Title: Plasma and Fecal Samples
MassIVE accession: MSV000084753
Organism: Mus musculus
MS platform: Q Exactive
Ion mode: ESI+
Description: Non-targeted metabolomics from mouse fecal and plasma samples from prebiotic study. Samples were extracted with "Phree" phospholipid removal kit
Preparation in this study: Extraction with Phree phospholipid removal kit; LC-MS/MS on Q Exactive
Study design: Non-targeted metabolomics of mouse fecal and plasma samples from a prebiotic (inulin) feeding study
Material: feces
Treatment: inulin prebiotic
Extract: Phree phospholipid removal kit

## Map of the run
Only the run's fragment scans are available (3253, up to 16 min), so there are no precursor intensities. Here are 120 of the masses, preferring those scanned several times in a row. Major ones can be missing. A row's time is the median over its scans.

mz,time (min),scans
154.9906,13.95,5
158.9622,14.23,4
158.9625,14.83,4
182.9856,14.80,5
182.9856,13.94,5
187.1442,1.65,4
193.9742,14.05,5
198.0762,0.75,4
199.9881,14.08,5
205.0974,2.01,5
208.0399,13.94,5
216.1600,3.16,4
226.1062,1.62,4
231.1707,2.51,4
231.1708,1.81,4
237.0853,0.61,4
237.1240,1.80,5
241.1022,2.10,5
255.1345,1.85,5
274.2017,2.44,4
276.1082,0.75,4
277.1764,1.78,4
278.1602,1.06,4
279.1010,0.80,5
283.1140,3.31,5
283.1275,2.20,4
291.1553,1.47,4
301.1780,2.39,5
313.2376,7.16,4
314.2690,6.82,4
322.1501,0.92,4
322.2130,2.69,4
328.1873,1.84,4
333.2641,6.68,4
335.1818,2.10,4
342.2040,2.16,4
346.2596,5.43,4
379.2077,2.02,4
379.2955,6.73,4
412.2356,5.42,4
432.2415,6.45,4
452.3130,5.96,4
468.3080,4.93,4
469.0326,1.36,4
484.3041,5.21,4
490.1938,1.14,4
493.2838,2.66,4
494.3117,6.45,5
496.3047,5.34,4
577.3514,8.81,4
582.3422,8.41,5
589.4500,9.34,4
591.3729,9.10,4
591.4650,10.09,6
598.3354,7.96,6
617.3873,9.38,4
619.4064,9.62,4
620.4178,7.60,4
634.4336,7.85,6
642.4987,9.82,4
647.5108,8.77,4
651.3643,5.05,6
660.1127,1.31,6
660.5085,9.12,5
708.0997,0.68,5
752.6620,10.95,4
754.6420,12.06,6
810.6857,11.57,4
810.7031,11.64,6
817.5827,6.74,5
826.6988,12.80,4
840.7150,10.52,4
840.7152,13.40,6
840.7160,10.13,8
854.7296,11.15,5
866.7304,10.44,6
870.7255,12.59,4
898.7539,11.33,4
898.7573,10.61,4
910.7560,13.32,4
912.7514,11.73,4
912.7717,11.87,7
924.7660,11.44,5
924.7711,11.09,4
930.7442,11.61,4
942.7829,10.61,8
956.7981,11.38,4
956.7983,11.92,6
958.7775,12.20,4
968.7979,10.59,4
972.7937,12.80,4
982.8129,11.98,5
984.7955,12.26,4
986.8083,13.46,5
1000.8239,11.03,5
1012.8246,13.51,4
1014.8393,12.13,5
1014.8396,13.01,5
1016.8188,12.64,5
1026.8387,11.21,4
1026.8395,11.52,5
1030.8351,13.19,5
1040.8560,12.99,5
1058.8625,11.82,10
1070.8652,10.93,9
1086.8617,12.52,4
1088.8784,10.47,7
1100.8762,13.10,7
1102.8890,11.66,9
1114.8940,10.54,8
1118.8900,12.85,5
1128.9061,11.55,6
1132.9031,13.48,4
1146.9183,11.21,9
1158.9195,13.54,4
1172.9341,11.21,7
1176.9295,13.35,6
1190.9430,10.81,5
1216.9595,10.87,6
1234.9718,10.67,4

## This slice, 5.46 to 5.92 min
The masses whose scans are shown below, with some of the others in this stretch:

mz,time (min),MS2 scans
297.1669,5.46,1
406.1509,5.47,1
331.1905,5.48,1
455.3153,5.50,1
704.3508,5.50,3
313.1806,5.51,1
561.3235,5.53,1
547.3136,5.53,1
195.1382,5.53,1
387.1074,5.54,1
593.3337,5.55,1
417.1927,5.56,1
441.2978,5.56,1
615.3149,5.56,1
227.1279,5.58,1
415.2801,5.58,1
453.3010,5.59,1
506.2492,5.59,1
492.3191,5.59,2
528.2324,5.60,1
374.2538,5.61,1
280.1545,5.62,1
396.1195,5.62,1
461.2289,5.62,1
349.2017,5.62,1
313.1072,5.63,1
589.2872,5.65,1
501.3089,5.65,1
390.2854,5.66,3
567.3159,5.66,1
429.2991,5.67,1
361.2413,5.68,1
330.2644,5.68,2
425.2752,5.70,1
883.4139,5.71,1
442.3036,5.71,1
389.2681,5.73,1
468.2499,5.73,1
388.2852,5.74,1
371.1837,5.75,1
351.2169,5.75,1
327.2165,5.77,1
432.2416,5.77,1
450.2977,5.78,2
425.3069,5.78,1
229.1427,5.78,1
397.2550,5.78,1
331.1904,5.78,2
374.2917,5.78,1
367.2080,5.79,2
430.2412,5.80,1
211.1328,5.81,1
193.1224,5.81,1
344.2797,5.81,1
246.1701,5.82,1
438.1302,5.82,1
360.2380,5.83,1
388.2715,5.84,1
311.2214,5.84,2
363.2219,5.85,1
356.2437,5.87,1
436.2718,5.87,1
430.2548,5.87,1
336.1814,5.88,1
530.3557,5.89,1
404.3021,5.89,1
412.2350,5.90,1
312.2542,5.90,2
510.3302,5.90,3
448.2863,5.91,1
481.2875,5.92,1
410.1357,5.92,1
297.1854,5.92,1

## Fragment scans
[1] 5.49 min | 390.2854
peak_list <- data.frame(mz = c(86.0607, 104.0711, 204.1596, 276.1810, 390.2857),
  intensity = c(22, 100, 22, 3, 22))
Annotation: Ion C20H40NO6+, likely [M+H]+ of C20H39NO6; structure open. A better scan would help confirm this. (p = 0.87).
Possible structures for C20H39NO6 [M+H]+ (probability): O=C(O)CNC(=O)CCCCCCCC(O)C(O)CCCCCCCCO (in silico): 10%; not listed: 90%
Peak formulas, by exact mass: m/z 390.2857 C20H40NO6+ precursor; m/z 204.1596 C10H22NO3+ (C10H18O3 lost); m/z 104.0711 C4H10NO2+; m/z 86.0607 C4H8NO+

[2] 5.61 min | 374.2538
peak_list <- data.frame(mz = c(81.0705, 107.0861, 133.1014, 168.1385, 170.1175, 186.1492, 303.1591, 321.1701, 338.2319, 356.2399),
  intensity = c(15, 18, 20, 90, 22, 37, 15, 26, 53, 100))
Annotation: Tentative composition C19H36NO6+. (p = 0.69).
Peak formulas, by exact mass: m/z 338.2319 C19H32NO4+ (2 H2O lost); m/z 186.1492 C10H20NO2+ (C9H16O4 lost); m/z 170.1175 C9H16NO2+; m/z 168.1385 C10H18NO+; m/z 133.1014 C10H13+; m/z 107.0861 C8H11+; m/z 81.0705 C6H9+

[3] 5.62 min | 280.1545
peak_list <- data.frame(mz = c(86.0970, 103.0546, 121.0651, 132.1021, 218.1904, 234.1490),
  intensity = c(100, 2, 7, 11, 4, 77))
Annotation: Composition C15H22NO4+; not identified further. (p = 1.00). Likely class: Carboxylic acids and derivatives.
Peak formulas, by exact mass: m/z 234.1490 C14H20NO2+ (CH2O2 lost); m/z 132.1021 C6H14NO2+ (C9H8O2 lost); m/z 121.0651 C8H9O+ (C7H13NO3 lost); m/z 86.0970 C5H12N+ (C10H10O4 lost)

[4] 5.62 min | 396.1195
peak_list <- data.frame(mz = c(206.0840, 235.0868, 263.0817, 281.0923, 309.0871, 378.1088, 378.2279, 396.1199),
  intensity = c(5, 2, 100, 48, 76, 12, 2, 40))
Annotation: Ion C20H18N3O6+, likely [M+H]+ of C20H17N3O6; structure open. (p = 0.94).
Possible structures for C20H17N3O6 [M+H]+ (probability): O=C(NC(CO)C(=O)O)c1cc2c([nH]c3ccccc32)c(-c2ccc(CO)o2)n1 (in silico): 20%; not listed: 80%
Peak formulas, by exact mass: m/z 396.1199 C20H18N3O6+ precursor; m/z 378.1088 C20H16N3O5+ (H2O lost); m/z 309.0871 C17H13N2O4+ (C3H5NO2 lost); m/z 281.0923 C16H13N2O3+ (C4H5NO3 lost); m/z 263.0817 C16H11N2O2+ (C4H7NO4 lost)

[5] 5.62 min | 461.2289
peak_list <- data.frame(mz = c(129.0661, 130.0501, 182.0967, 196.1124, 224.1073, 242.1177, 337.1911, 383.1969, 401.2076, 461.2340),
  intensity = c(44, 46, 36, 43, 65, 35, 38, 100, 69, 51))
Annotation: Tentative formulas, best first: C24H33N2O7+, score 0.86. If right, neutral C24H32N2O7, [M+H]+. If C24H33N2O7+: fragment formulas: 401.2076 C22H29N2O5+, 383.1969 C22H27N2O4+, 337.1911 C21H25N2O2+, 242.1177 C15H16NO2+, 224.1073 C15H14NO+, 196.1124 C14H14N+, 182.0967 C13H12N+, 130.0501 C5H8NO3+, 129.0661 C5H9N2O2+. Precursor loses C2H4O2 to 401.2076.

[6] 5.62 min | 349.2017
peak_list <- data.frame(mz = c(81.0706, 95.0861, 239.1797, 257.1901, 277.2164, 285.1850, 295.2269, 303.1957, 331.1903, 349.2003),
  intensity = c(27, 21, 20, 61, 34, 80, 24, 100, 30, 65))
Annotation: Ion C20H29O5+, likely [M+H]+ of C20H28O5; structure open. (p = 0.94).
Possible structures for C20H28O5 [M+H]+ (probability): Gibberellin A53, C=C1CC23CC1(O)CCC2C1(C)CCCC(C)(C(=O)O)C1C3C(=O)O: 9%; C=C1CC23CC1CCC2C1(CO)CCCC(C)(C(=O)O)C1C3C(=O)O: 7%; C=C1CC2(C=O)CC1CCC2C1(C)CCCC(C)(C(=O)O)C1C(=O)O: 3%; not listed: 81%
Peak formulas, by exact mass: m/z 349.2003 C20H29O5+ precursor; m/z 331.1903 C20H27O4+ (H2O lost); m/z 303.1957 C19H27O3+ (CH2O2 lost); m/z 285.1850 C19H25O2+ (CH2O2 + H2O lost); m/z 277.2164 C18H29O2+ (C2O3 lost); m/z 257.1901 C18H25O+ (C2H4O4 lost); m/z 239.1797 C18H23+ (C2H6O5 lost); m/z 95.0861 C7H11+; m/z 81.0706 C6H9+

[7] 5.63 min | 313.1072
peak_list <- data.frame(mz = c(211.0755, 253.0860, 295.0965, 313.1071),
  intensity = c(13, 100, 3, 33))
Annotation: Tentative composition C18H17O5+. (p = 0.63).
Possible structures for C18H16O5 [M+H]+ (probability): Combretastatin D-1, O=C1CCc2ccc(O)c(c2)Oc2ccc(cc2)C2OC2CO1: 26%; O=C1CCc2ccc(O)c(c2)Oc2cccc(c2)C2OC2CO1: 4%; not listed: 70%
Peak formulas, by exact mass: m/z 313.1071 C18H17O5+ precursor; m/z 253.0860 C16H13O3+ (C2H4O2 lost); m/z 211.0755 C14H11O2+ (C4H6O3 lost)

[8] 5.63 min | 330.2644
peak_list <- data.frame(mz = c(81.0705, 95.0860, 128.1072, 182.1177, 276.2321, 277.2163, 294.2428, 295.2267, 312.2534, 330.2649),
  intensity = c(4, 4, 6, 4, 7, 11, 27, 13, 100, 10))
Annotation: Composition C18H36NO4+; not identified further. (p = 1.00).
Peak formulas, by exact mass: m/z 330.2649 C18H36NO4+ precursor; m/z 312.2534 C18H34NO3+ (H2O lost); m/z 295.2267 C18H31O3+ (H2O + NH3 lost); m/z 294.2428 C18H32NO2+ (2 H2O lost); m/z 277.2163 C18H29O2+ (2 H2O + NH3 lost); m/z 276.2321 C18H30NO+ (3 H2O lost); m/z 128.1072 C7H14NO+; m/z 81.0705 C6H9+

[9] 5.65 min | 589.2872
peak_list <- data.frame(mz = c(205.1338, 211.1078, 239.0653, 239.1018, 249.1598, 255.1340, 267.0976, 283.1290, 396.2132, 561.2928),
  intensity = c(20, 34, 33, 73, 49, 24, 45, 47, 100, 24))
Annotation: Tentative composition C29H41N4O9+. (p = 0.50).
Peak formulas, by exact mass: m/z 561.2928 C28H41N4O8+ (CO lost); m/z 396.2132 C19H30N3O6+ (C10H11NO3 lost); m/z 283.1290 C13H19N2O5+; m/z 267.0976 C12H15N2O5+; m/z 255.1340 C12H19N2O4+; m/z 249.1598 C14H21N2O2+; m/z 211.1078 C10H15N2O3+; m/z 205.1338 C12H17N2O+

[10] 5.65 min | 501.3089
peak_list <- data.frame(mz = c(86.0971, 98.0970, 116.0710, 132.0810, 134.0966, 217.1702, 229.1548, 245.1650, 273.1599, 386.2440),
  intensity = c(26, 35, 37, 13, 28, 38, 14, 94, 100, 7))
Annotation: Small ions: 134.0966 C9H12N+, 132.0810 C9H10N+, 116.0710 C5H10NO2+, 98.0970 C6H12N+, 86.0971 C5H12N+. Possible markers: 86.0971 (leucine or isoleucine immonium).

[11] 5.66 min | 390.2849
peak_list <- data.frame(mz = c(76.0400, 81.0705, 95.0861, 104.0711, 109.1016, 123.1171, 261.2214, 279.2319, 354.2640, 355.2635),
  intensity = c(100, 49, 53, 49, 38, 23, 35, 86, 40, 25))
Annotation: Ion C20H40NO6+, likely [M+H]+ of C20H39NO6; structure open. (p = 0.96). Likely class: Carboxylic acids and derivatives.
Possible structures for C20H39NO6 [M+H]+ (probability): O=C(O)CNC(=O)CCCCCCCC(O)C(O)CCCCCCCCO (in silico): 12%; not listed: 88%
Peak formulas, by exact mass: m/z 354.2640 C20H36NO4+ (2 H2O lost); m/z 279.2319 C18H31O2+; m/z 261.2214 C18H29O+; m/z 123.1171 C9H15+; m/z 109.1016 C8H13+; m/z 104.0711 C4H10NO2+; m/z 95.0861 C7H11+; m/z 81.0705 C6H9+; m/z 76.0400 C2H6NO2+

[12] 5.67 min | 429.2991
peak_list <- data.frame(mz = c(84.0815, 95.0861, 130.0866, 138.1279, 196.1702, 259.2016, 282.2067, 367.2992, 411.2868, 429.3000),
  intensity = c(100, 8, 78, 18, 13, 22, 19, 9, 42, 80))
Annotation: Small ions: 138.1279 C9H16N+, 130.0866 C6H12NO2+, 95.0861 C7H11+, 84.0815 C5H10N+. Possible markers: 84.0815 (lysine or pipecolate immonium).

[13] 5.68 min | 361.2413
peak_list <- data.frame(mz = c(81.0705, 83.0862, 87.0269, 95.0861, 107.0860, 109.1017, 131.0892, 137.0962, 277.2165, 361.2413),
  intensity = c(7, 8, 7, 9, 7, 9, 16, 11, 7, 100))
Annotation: Small ions: 109.1017 C8H13+, 107.0860 C8H11+, 95.0861 C7H11+, 83.0862 C6H11+, 81.0705 C6H9+.

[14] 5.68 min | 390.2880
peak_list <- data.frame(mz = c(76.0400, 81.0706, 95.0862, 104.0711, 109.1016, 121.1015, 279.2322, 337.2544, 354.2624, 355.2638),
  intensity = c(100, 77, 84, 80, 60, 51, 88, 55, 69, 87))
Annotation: Ion C20H40NO6+, likely [M+H]+ of C20H39NO6; structure open. (p = 0.92). Likely class: Carboxylic acids and derivatives.
Possible structures for C20H39NO6 [M+H]+ (probability): O=C(O)CNC(=O)CCCCCCCC(O)C(O)CCCCCCCCO (in silico): 12%; not listed: 88%
Peak formulas, by exact mass: m/z 279.2322 C18H31O2+; m/z 109.1016 C8H13+; m/z 104.0711 C4H10NO2+; m/z 95.0862 C7H11+; m/z 81.0706 C6H9+; m/z 76.0400 C2H6NO2+

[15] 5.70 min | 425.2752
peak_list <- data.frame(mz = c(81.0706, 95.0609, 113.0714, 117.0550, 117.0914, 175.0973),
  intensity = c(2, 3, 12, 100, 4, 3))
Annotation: Ion C20H41O9+, likely [M+H]+ of C20H40O9; structure open. (p = 0.72).
Peak formulas, by exact mass: m/z 117.0550 C5H9O3+

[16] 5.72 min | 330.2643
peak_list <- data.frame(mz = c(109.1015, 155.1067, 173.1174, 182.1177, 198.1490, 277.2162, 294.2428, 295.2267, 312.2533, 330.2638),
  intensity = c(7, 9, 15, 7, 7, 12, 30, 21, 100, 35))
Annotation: Composition C18H36NO4+; not identified further. (p = 1.00).
Peak formulas, by exact mass: m/z 330.2638 C18H36NO4+ precursor; m/z 312.2533 C18H34NO3+ (H2O lost); m/z 295.2267 C18H31O3+ (H2O + NH3 lost); m/z 294.2428 C18H32NO2+ (2 H2O lost); m/z 277.2162 C18H29O2+ (2 H2O + NH3 lost); m/z 198.1490 C11H20NO2+ (C7H16O2 lost); m/z 173.1174 C9H17O3+ (C9H19NO lost); m/z 155.1067 C9H15O2+ (C9H21NO2 lost); m/z 109.1015 C8H13+

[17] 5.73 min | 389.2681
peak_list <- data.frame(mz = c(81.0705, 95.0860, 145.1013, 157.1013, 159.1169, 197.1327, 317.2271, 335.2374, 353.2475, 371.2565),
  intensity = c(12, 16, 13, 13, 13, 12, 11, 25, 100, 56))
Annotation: Ion C24H37O4+, likely [M+H-2H2O]+ of C24H40O6; structure open. (p = 0.84). Likely class: Steroids and steroid derivatives.
Possible structures (probability): 3beta,7alpha,12alpha-Trihydroxychol-5-en-24-oic Acid, CC(CCC(=O)O)C1CCC2C3C(O)C=C4CC(O)CCC4(C)C3CC(O)C12C as [M+H-H2O]+: 11%; CC(CCC(=O)O)C1CCC2C3C(O)C(O)C4CC(O)CCC4(C)C3CC(O)C12C as [M+H-2H2O]+: 5%; CC(CCC(=O)O)C1CCC2C3C(=O)C(O)C4CC(O)CCC4(C)C3CCC12C as [M+H-H2O]+: 4%; not listed: 80%
Peak formulas, by exact mass: m/z 353.2475 C24H33O2+ (2 H2O lost); m/z 335.2374 C24H31O+ (3 H2O lost); m/z 317.2271 C24H29+; m/z 197.1327 C15H17+ (C9H20O4 lost); m/z 159.1169 C12H15+; m/z 157.1013 C12H13+; m/z 145.1013 C11H13+; m/z 95.0860 C7H11+; m/z 81.0705 C6H9+

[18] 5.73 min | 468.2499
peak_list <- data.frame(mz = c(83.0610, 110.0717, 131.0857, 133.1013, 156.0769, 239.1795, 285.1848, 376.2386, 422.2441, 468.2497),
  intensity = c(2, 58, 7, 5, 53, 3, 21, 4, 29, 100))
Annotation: Ion C26H34N3O5+, likely [M+H]+ of C26H33N3O5; structure open. (p = 0.73).
Peak formulas, by exact mass: m/z 468.2497 C26H34N3O5+ precursor; m/z 422.2441 C25H32N3O3+ (CH2O2 lost); m/z 376.2386 C24H30N3O+ (C2H4O4 lost); m/z 285.1848 C19H25O2+ (C7H9N3O3 lost); m/z 239.1795 C18H23+; m/z 156.0769 C6H10N3O2+; m/z 133.1013 C10H13+; m/z 131.0857 C10H11+; m/z 110.0717 C5H8N3+; m/z 83.0610 C4H7N2+

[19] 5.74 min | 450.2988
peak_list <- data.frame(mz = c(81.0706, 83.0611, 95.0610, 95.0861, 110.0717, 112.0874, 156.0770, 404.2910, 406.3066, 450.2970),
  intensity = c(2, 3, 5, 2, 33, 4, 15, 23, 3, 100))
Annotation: Ion C24H40N3O5+, likely [M+H]+ of C24H39N3O5; structure open. (p = 0.75). Likely class: Carboxylic acids and derivatives.
Peak formulas, by exact mass: m/z 450.2970 C24H40N3O5+ precursor; m/z 406.3066 C23H40N3O3+ (CO2 lost); m/z 404.2910 C23H38N3O3+ (CH2O2 lost); m/z 156.0770 C6H10N3O2+; m/z 112.0874 C5H10N3+; m/z 110.0717 C5H8N3+; m/z 95.0861 C7H11+; m/z 95.0610 C5H7N2+; m/z 83.0611 C4H7N2+; m/z 81.0706 C6H9+

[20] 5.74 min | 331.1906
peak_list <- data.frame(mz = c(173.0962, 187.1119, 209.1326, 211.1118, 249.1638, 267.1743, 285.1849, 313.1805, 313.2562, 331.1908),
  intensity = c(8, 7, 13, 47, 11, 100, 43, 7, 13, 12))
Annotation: [M+H]+ of C20H26O4; a weak lead is 15-Hydroxy-7-oxodehydroabietic acid, CC(C)(O)c1ccc2c(c1)C(=O)CC1C(C)(C(=O)O)CCCC21C or something close to it. (p = 0.67). Likely class: Prenol lipids.
Possible structures for C20H26O4 [M+H]+ (probability): 15-Hydroxy-7-oxodehydroabietic acid, CC(C)(O)c1ccc2c(c1)C(=O)CC1C(C)(C(=O)O)CCCC21C: 24%; C=C(CO)c1ccc2c(c1)C(O)CC1C(C)(C(=O)O)CCCC21C: 12%; not listed: 64%
Peak formulas, by exact mass: m/z 331.1908 C20H27O4+ precursor; m/z 313.1805 C20H25O3+ (H2O lost); m/z 285.1849 C19H25O2+ (CH2O2 lost); m/z 267.1743 C19H23O+ (CH2O2 + H2O lost); m/z 249.1638 C19H21+; m/z 211.1118 C15H15O+ (C5H12O3 lost); m/z 209.1326 C16H17+ (C4H10O4 lost); m/z 187.1119 C13H15O+ (C7H12O3 lost); m/z 173.0962 C12H13O+ (C8H14O3 lost)

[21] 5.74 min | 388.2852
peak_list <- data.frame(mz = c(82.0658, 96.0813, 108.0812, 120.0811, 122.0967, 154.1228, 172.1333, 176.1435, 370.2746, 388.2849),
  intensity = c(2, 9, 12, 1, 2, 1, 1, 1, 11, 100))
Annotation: Ion C24H38NO3+, likely [M+H]+ of C24H37NO3; structure open. (p = 0.86). Likely class: Steroids and steroid derivatives.
Peak formulas, by exact mass: m/z 388.2849 C24H38NO3+ precursor; m/z 370.2746 C24H36NO2+ (H2O lost); m/z 176.1435 C12H18N+; m/z 172.1333 C9H18NO2+; m/z 154.1228 C9H16NO+; m/z 122.0967 C8H12N+; m/z 120.0811 C8H10N+; m/z 108.0812 C7H10N+; m/z 96.0813 C6H10N+; m/z 82.0658 C5H8N+

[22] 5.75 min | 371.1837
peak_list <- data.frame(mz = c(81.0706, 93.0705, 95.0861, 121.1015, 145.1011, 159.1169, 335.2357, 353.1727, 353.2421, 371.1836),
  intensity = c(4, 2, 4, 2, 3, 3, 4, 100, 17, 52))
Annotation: Tentative composition C20H28NaO5+. (p = 0.53).
Peak formulas, by exact mass: m/z 371.1836 C20H28NaO5+ precursor; m/z 353.1727 C20H26NaO4+ (H2O lost); m/z 95.0861 C7H11+

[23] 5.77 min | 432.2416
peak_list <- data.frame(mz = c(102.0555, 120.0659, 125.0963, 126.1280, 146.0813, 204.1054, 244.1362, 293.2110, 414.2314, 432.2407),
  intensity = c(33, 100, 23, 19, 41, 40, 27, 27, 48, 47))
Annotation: Ion C21H38NO6S+, likely [M+H]+ of C21H37NO6S; structure open. (p = 0.74).
Peak formulas, by exact mass: m/z 432.2407 C21H38NO6S+ precursor; m/z 414.2314 C21H36NO5S+ (H2O lost); m/z 293.2110 C18H29O3+ (C3H9NO3S lost); m/z 244.1362 C12H22NO2S+ (C9H16O4 lost); m/z 204.1054 C9H18NO2S+; m/z 146.0813 C6H12NO3+; m/z 126.1280 C8H16N+; m/z 125.0963 C8H13O+; m/z 120.0659 C4H10NO3+; m/z 102.0555 C4H8NO2+

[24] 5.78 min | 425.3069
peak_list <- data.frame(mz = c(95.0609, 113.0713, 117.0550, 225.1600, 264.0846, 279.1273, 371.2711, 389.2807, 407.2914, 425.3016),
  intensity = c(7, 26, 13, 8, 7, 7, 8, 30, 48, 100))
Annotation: Small ions: 117.0550 C5H9O3+, 113.0713 C5H9N2O+, 95.0609 C5H7N2+.

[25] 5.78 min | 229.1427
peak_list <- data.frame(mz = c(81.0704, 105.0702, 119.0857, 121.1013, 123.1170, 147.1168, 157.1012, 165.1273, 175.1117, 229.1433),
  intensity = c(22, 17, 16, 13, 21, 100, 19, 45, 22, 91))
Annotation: [M+H]+ of C12H20O4. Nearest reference: FA 12:2;O2; the fit is partial. The places of the oxygens and of any double bond are not determined. Class: fatty acid.
Peak formulas, by exact mass: m/z 229.1433 C12H21O4+ precursor; m/z 175.1117 C12H15O+ (3 H2O lost); m/z 165.1273 C11H17O+ (CH2O2 + H2O lost); m/z 157.1012 C12H13+; m/z 147.1168 C11H15+; m/z 123.1170 C9H15+ (C3H6O4 lost); m/z 119.0857 C9H11+; m/z 105.0702 C8H9+; m/z 81.0704 C6H9+ (C6H12O4 lost)

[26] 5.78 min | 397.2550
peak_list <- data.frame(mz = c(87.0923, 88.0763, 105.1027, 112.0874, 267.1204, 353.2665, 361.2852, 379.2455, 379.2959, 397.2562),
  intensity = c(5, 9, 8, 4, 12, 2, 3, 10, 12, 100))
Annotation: Precursor loses H2O to 379.2455, CO2 to 353.2665. Small ions: 105.1027 C4H13N2O+, 88.0763 C4H10NO+, 87.0923 C4H11N2+.

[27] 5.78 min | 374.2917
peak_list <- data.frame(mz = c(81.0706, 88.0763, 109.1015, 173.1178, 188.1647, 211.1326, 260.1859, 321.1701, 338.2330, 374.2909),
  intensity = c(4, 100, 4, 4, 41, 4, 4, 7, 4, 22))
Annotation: Tentative composition C20H40NO5+. (p = 0.76).
Peak formulas, by exact mass: m/z 374.2909 C20H40NO5+ precursor; m/z 260.1859 C13H26NO4+ (C7H14O lost); m/z 188.1647 C10H22NO2+ (C10H18O3 lost); m/z 173.1178 C9H17O3+; m/z 109.1015 C8H13+; m/z 88.0763 C4H10NO+

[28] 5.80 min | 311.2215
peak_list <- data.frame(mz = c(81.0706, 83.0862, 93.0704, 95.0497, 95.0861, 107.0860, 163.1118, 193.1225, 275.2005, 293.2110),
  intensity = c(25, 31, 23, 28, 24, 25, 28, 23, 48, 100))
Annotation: Composition C18H31O4+; not identified further. (p = 1.00).
Peak formulas, by exact mass: m/z 293.2110 C18H29O3+ (H2O lost); m/z 275.2005 C18H27O2+ (2 H2O lost); m/z 193.1225 C12H17O2+ (C6H14O2 lost); m/z 163.1118 C11H15O+ (C7H16O3 lost); m/z 107.0860 C8H11+; m/z 95.0861 C7H11+; m/z 95.0497 C6H7O+; m/z 93.0704 C7H9+; m/z 83.0862 C6H11+; m/z 81.0706 C6H9+

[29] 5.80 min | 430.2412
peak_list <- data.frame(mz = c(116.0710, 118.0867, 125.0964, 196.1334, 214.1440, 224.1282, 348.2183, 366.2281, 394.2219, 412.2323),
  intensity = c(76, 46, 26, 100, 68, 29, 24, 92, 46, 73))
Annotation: Ion C21H36NO8+, likely [M+H]+ of C21H35NO8; structure open. (p = 0.82).
Peak formulas, by exact mass: m/z 412.2323 C21H34NO7+ (H2O lost); m/z 394.2219 C21H32NO6+ (2 H2O lost); m/z 366.2281 C20H32NO5+ (CH2O2 + H2O lost); m/z 348.2183 C20H30NO4+; m/z 224.1282 C12H18NO3+; m/z 214.1440 C11H20NO3+; m/z 196.1334 C11H18NO2+; m/z 125.0964 C8H13O+; m/z 118.0867 C5H12NO2+; m/z 116.0710 C5H10NO2+

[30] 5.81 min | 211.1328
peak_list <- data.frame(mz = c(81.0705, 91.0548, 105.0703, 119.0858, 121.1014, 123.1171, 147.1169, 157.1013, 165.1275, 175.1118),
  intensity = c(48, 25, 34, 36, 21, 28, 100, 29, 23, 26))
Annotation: Comes out with scan 25, and together they fit one molecule, C12H20O4, as [M+H]+ there and [M+H-H2O]+ here. The ion is then C12H19O3+.
Peak formulas, by exact mass: m/z 175.1118 C12H15O+ (2 H2O lost); m/z 165.1275 C11H17O+ (CH2O2 lost); m/z 157.1013 C12H13+ (3 H2O lost); m/z 147.1169 C11H15+ (CH2O2 + H2O lost); m/z 123.1171 C9H15+ (C3H4O3 lost); m/z 119.0858 C9H11+ (C3H8O3 lost); m/z 105.0703 C8H9+ (C4H10O3 lost); m/z 91.0548 C7H7+ (C5H12O3 lost); m/z 81.0705 C6H9+ (C6H10O3 lost)

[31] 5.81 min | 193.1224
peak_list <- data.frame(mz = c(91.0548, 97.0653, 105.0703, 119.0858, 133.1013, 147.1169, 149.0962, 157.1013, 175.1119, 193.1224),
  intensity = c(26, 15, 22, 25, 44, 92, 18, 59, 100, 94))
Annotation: Composition C12H17O2+; not identified further. (p = 1.00).
Peak formulas, by exact mass: m/z 193.1224 C12H17O2+ precursor; m/z 175.1119 C12H15O+ (H2O lost); m/z 157.1013 C12H13+ (2 H2O lost); m/z 149.0962 C10H13O+ (C2H4O lost); m/z 147.1169 C11H15+ (CH2O2 lost); m/z 133.1013 C10H13+ (C2H4O2 lost); m/z 119.0858 C9H11+ (C3H6O2 lost); m/z 105.0703 C8H9+ (C4H8O2 lost); m/z 97.0653 C6H9O+ (C6H8O lost); m/z 91.0548 C7H7+ (C5H10O2 lost)

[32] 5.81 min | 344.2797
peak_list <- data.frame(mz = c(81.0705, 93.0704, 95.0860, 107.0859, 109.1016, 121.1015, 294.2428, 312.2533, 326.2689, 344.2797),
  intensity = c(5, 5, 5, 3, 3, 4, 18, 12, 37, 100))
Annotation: Composition C19H38NO4+; not identified further. (p = 1.00).
Peak formulas, by exact mass: m/z 344.2797 C19H38NO4+ precursor; m/z 326.2689 C19H36NO3+ (H2O lost); m/z 312.2533 C18H34NO3+ (CH4O lost); m/z 294.2428 C18H32NO2+; m/z 109.1016 C8H13+; m/z 107.0859 C8H11+; m/z 95.0860 C7H11+; m/z 93.0704 C7H9+; m/z 81.0705 C6H9+

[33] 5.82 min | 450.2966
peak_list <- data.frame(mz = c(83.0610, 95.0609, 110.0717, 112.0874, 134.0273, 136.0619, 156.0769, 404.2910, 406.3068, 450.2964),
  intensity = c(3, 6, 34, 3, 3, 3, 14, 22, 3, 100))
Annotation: Ion C24H40N3O5+, likely [M+H]+ of C24H39N3O5; structure open. (p = 0.74). Likely class: Carboxylic acids and derivatives.
Peak formulas, by exact mass: m/z 450.2964 C24H40N3O5+ precursor; m/z 406.3068 C23H40N3O3+ (CO2 lost); m/z 404.2910 C23H38N3O3+ (CH2O2 lost); m/z 156.0769 C6H10N3O2+; m/z 112.0874 C5H10N3+; m/z 110.0717 C5H8N3+; m/z 95.0609 C5H7N2+; m/z 83.0610 C4H7N2+

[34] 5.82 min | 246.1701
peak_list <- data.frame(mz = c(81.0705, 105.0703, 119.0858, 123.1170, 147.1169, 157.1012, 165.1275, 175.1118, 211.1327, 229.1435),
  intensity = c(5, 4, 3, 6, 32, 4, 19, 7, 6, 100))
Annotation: Elutes with scan 25, and together they fit one molecule, C12H20O4, as [M+H]+ there and [M+NH4]+ here. So this ion is probably C12H24NO4+.
Peak formulas, by exact mass: m/z 229.1435 C12H21O4+ (NH3 lost); m/z 211.1327 C12H19O3+ (H2O + NH3 lost); m/z 175.1118 C12H15O+; m/z 165.1275 C11H17O+; m/z 157.1012 C12H13+; m/z 147.1169 C11H15+; m/z 123.1170 C9H15+ (C3H9NO4 lost); m/z 105.0703 C8H9+; m/z 81.0705 C6H9+ (C6H15NO4 lost)

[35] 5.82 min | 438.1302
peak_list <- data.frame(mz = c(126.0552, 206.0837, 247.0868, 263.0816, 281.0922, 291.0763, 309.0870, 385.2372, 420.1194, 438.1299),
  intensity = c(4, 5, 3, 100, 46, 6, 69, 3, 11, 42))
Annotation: Ion C22H20N3O7+, likely [M+H]+ of C22H19N3O7; structure open. (p = 0.94). Likely class: Carboxylic acids and derivatives.
Possible structures for C22H19N3O7 [M+H]+ (probability): O=C(O)CCC(NC(=O)c1cc2c([nH]c3ccccc32)c(-c2ccc(CO)o2)n1)C(=O)O (in silico): 21%; not listed: 79%
Peak formulas, by exact mass: m/z 438.1299 C22H20N3O7+ precursor; m/z 420.1194 C22H18N3O6+ (H2O lost); m/z 309.0870 C17H13N2O4+ (C5H7NO3 lost); m/z 291.0763 C17H11N2O3+ (C5H9NO4 lost); m/z 281.0922 C16H13N2O3+ (C6H7NO4 lost); m/z 263.0816 C16H11N2O2+ (C6H9NO5 lost)

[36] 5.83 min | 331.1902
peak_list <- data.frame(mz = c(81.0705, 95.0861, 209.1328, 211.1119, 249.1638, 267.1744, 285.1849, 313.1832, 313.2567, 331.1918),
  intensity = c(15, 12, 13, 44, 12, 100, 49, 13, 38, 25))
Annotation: Ion C20H27O4+, likely [M+H]+ of C20H26O4; structure open. (p = 0.81).
Possible structures for C20H26O4 [M+H]+ (probability): 15-Hydroxy-7-oxodehydroabietic acid, CC(C)(O)c1ccc2c(c1)C(=O)CC1C(C)(C(=O)O)CCCC21C: 34%; C=C1C(=O)C23CCC4C(C)(C(=O)O)CCCC4(C)C2=CCC1(O)C3: 9%; C=C(CO)c1ccc2c(c1)C(O)CC1C(C)(C(=O)O)CCCC21C: 7%; C=C1C(=O)C23CC1CC=C2C1(C)CCCC(C)(C(=O)O)C1C(O)C3: 4%; not listed: 46%
Peak formulas, by exact mass: m/z 331.1918 C20H27O4+ precursor; m/z 285.1849 C19H25O2+ (CH2O2 lost); m/z 267.1744 C19H23O+ (CH2O2 + H2O lost); m/z 249.1638 C19H21+; m/z 211.1119 C15H15O+ (C5H12O3 lost); m/z 209.1328 C16H17+ (C4H10O4 lost); m/z 95.0861 C7H11+; m/z 81.0705 C6H9+

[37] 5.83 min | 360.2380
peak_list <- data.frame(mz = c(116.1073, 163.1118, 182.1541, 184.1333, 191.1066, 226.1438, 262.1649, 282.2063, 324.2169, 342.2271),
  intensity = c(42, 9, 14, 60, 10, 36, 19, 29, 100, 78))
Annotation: Ion C18H34NO6+, likely [M+H]+ of C18H33NO6; structure open. A better scan would help confirm this. (p = 0.87).
Peak formulas, by exact mass: m/z 342.2271 C18H32NO5+ (H2O lost); m/z 324.2169 C18H30NO4+ (2 H2O lost); m/z 282.2063 C16H28NO3+ (C2H6O3 lost); m/z 262.1649 C12H24NO5+ (C6H10O lost); m/z 226.1438 C12H20NO3+ (C6H14O3 lost); m/z 191.1066 C12H15O2+; m/z 184.1333 C10H18NO2+ (C8H16O4 lost); m/z 182.1541 C11H20NO+ (C7H14O5 lost); m/z 163.1118 C11H15O+; m/z 116.1073 C6H14NO+

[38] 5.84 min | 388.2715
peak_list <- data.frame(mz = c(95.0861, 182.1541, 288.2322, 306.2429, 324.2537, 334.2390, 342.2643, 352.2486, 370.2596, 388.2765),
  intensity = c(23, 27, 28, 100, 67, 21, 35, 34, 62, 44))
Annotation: Tentative formulas, best first: C20H38NO6+, score 0.83. If right, neutral C20H37NO6, [M+H]+. If C20H38NO6+: fragment formulas: 370.2596 C20H36NO5+, 352.2486 C20H34NO4+, 342.2643 C19H36NO4+, 334.2390 C20H32NO3+, 324.2537 C19H34NO3+, 306.2429 C19H32NO2+, 288.2322 C19H30NO+, 182.1541 C11H20NO+, 95.0861 C7H11+.

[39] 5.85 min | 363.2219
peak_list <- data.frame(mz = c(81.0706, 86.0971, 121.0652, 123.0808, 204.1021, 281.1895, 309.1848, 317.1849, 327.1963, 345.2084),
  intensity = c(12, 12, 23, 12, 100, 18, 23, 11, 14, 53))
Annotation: Small ions: 123.0808 C8H11O+, 121.0652 C8H9O+, 86.0971 C5H12N+, 81.0706 C6H9+.

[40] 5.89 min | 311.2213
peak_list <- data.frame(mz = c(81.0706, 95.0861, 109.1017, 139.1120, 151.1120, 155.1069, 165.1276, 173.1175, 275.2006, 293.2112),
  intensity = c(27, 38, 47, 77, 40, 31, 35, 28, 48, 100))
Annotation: Composition C18H31O4+; not identified further. (p = 1.00).
Peak formulas, by exact mass: m/z 293.2112 C18H29O3+ (H2O lost); m/z 275.2006 C18H27O2+ (2 H2O lost); m/z 173.1175 C9H17O3+ (C9H14O lost); m/z 165.1276 C11H17O+ (C7H14O3 lost); m/z 155.1069 C9H15O2+ (C9H16O2 lost); m/z 151.1120 C10H15O+ (C8H16O3 lost); m/z 139.1120 C9H15O+ (C9H16O3 lost); m/z 109.1017 C8H13+; m/z 95.0861 C7H11+; m/z 81.0706 C6H9+

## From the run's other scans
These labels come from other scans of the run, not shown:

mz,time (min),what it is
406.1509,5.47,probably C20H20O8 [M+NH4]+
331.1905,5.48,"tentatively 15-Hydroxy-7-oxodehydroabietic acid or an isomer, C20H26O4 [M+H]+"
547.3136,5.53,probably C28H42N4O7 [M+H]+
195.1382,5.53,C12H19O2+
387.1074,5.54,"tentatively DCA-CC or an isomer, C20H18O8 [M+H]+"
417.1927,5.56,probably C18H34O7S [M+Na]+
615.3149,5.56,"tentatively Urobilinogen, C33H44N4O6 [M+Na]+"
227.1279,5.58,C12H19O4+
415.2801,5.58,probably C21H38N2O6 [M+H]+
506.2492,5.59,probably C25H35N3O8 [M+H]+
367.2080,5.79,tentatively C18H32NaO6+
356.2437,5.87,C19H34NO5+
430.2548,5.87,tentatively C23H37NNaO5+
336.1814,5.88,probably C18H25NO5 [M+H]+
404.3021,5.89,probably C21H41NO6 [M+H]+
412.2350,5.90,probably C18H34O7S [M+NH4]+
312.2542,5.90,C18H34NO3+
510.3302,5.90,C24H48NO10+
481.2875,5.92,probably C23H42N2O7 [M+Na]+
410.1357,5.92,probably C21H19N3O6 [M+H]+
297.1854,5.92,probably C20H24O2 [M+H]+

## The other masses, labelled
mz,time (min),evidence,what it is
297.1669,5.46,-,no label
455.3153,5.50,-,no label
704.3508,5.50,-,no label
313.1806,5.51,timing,probably [M+H-H2O]+ of the molecule that gives 331.1905 (tentatively 15-Hydroxy-7-oxodehydroabietic acid or an isomer)
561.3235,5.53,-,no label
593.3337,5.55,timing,probably [M+H]+ of the molecule that gives 615.3149 (tentatively Urobilinogen)
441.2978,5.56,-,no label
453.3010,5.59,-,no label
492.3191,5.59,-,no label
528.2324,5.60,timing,probably [M+Na]+ of the molecule that gives 506.2492 (C25H35N3O8)
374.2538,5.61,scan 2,tentatively C19H36NO6+
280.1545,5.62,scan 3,C15H22NO4+
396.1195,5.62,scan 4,probably C20H17N3O6 [M+H]+
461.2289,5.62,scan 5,no label
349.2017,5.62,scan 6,probably C20H28O5 [M+H]+
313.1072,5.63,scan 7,tentatively C18H17O5+
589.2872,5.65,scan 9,tentatively C29H41N4O9+
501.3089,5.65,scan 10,no label
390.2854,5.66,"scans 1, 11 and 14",probably C20H39NO6 [M+H]+
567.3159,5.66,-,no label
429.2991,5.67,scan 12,no label
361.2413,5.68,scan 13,no label
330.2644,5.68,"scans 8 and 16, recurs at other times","C18H36NO4+ (perhaps background, or a peak's tail)"
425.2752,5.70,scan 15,probably C20H40O9 [M+H]+
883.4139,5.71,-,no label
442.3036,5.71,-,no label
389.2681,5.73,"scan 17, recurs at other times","probably C24H40O6 [M+H-2H2O]+ (perhaps background, or a peak's tail)"
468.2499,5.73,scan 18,probably C26H33N3O5 [M+H]+
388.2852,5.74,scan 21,probably C24H37NO3 [M+H]+
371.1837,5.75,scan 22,tentatively C20H28NaO5+
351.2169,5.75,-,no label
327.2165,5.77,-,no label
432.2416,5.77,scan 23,probably C21H37NO6S [M+H]+
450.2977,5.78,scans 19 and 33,probably C24H39N3O5 [M+H]+
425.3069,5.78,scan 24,no label
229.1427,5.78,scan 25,"tentatively FA 12:2;O2 or an isomer, C12H20O4 [M+H]+"
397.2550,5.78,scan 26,no label
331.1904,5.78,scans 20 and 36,"tentatively 15-Hydroxy-7-oxodehydroabietic acid or an isomer, C20H26O4 [M+H]+"
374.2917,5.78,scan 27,tentatively C20H40NO5+
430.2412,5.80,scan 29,probably C21H35NO8 [M+H]+
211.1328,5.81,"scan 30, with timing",probably [M+H-H2O]+ of the molecule that gives 229.1427 (tentatively FA 12:2;O2 or an isomer)
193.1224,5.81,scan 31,C12H17O2+
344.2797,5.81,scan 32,C19H38NO4+
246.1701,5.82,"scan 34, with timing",probably [M+NH4]+ of the molecule that gives 229.1427 (tentatively FA 12:2;O2 or an isomer)
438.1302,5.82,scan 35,probably C22H19N3O7 [M+H]+
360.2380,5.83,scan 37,probably C18H33NO6 [M+H]+
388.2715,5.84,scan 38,no label
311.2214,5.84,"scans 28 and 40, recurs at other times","C18H31O4+ (perhaps background, or a peak's tail)"
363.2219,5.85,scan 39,no label
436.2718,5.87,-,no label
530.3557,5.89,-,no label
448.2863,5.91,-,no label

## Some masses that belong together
- At 5.48 min, 2 masses probably come from one molecule, tentatively 15-Hydroxy-7-oxodehydroabietic acid or an isomer (C20H26O4): 331.1905 [M+H]+ and 313.1806 [M+H-H2O]+.
- At 5.56 min, 2 masses probably come from one molecule, tentatively Urobilinogen (C33H44N4O6): 615.3149 [M+Na]+ and 593.3337 [M+H]+.
- At 5.59 min, 2 masses probably come from one molecule, C25H35N3O8: 506.2492 [M+H]+ and 528.2324 [M+Na]+.
- At 5.78 min, 3 masses probably come from one molecule, tentatively FA 12:2;O2 or an isomer (C12H20O4): 229.1427 [M+H]+, 246.1701 [M+NH4]+ and 211.1328 [M+H-H2O]+.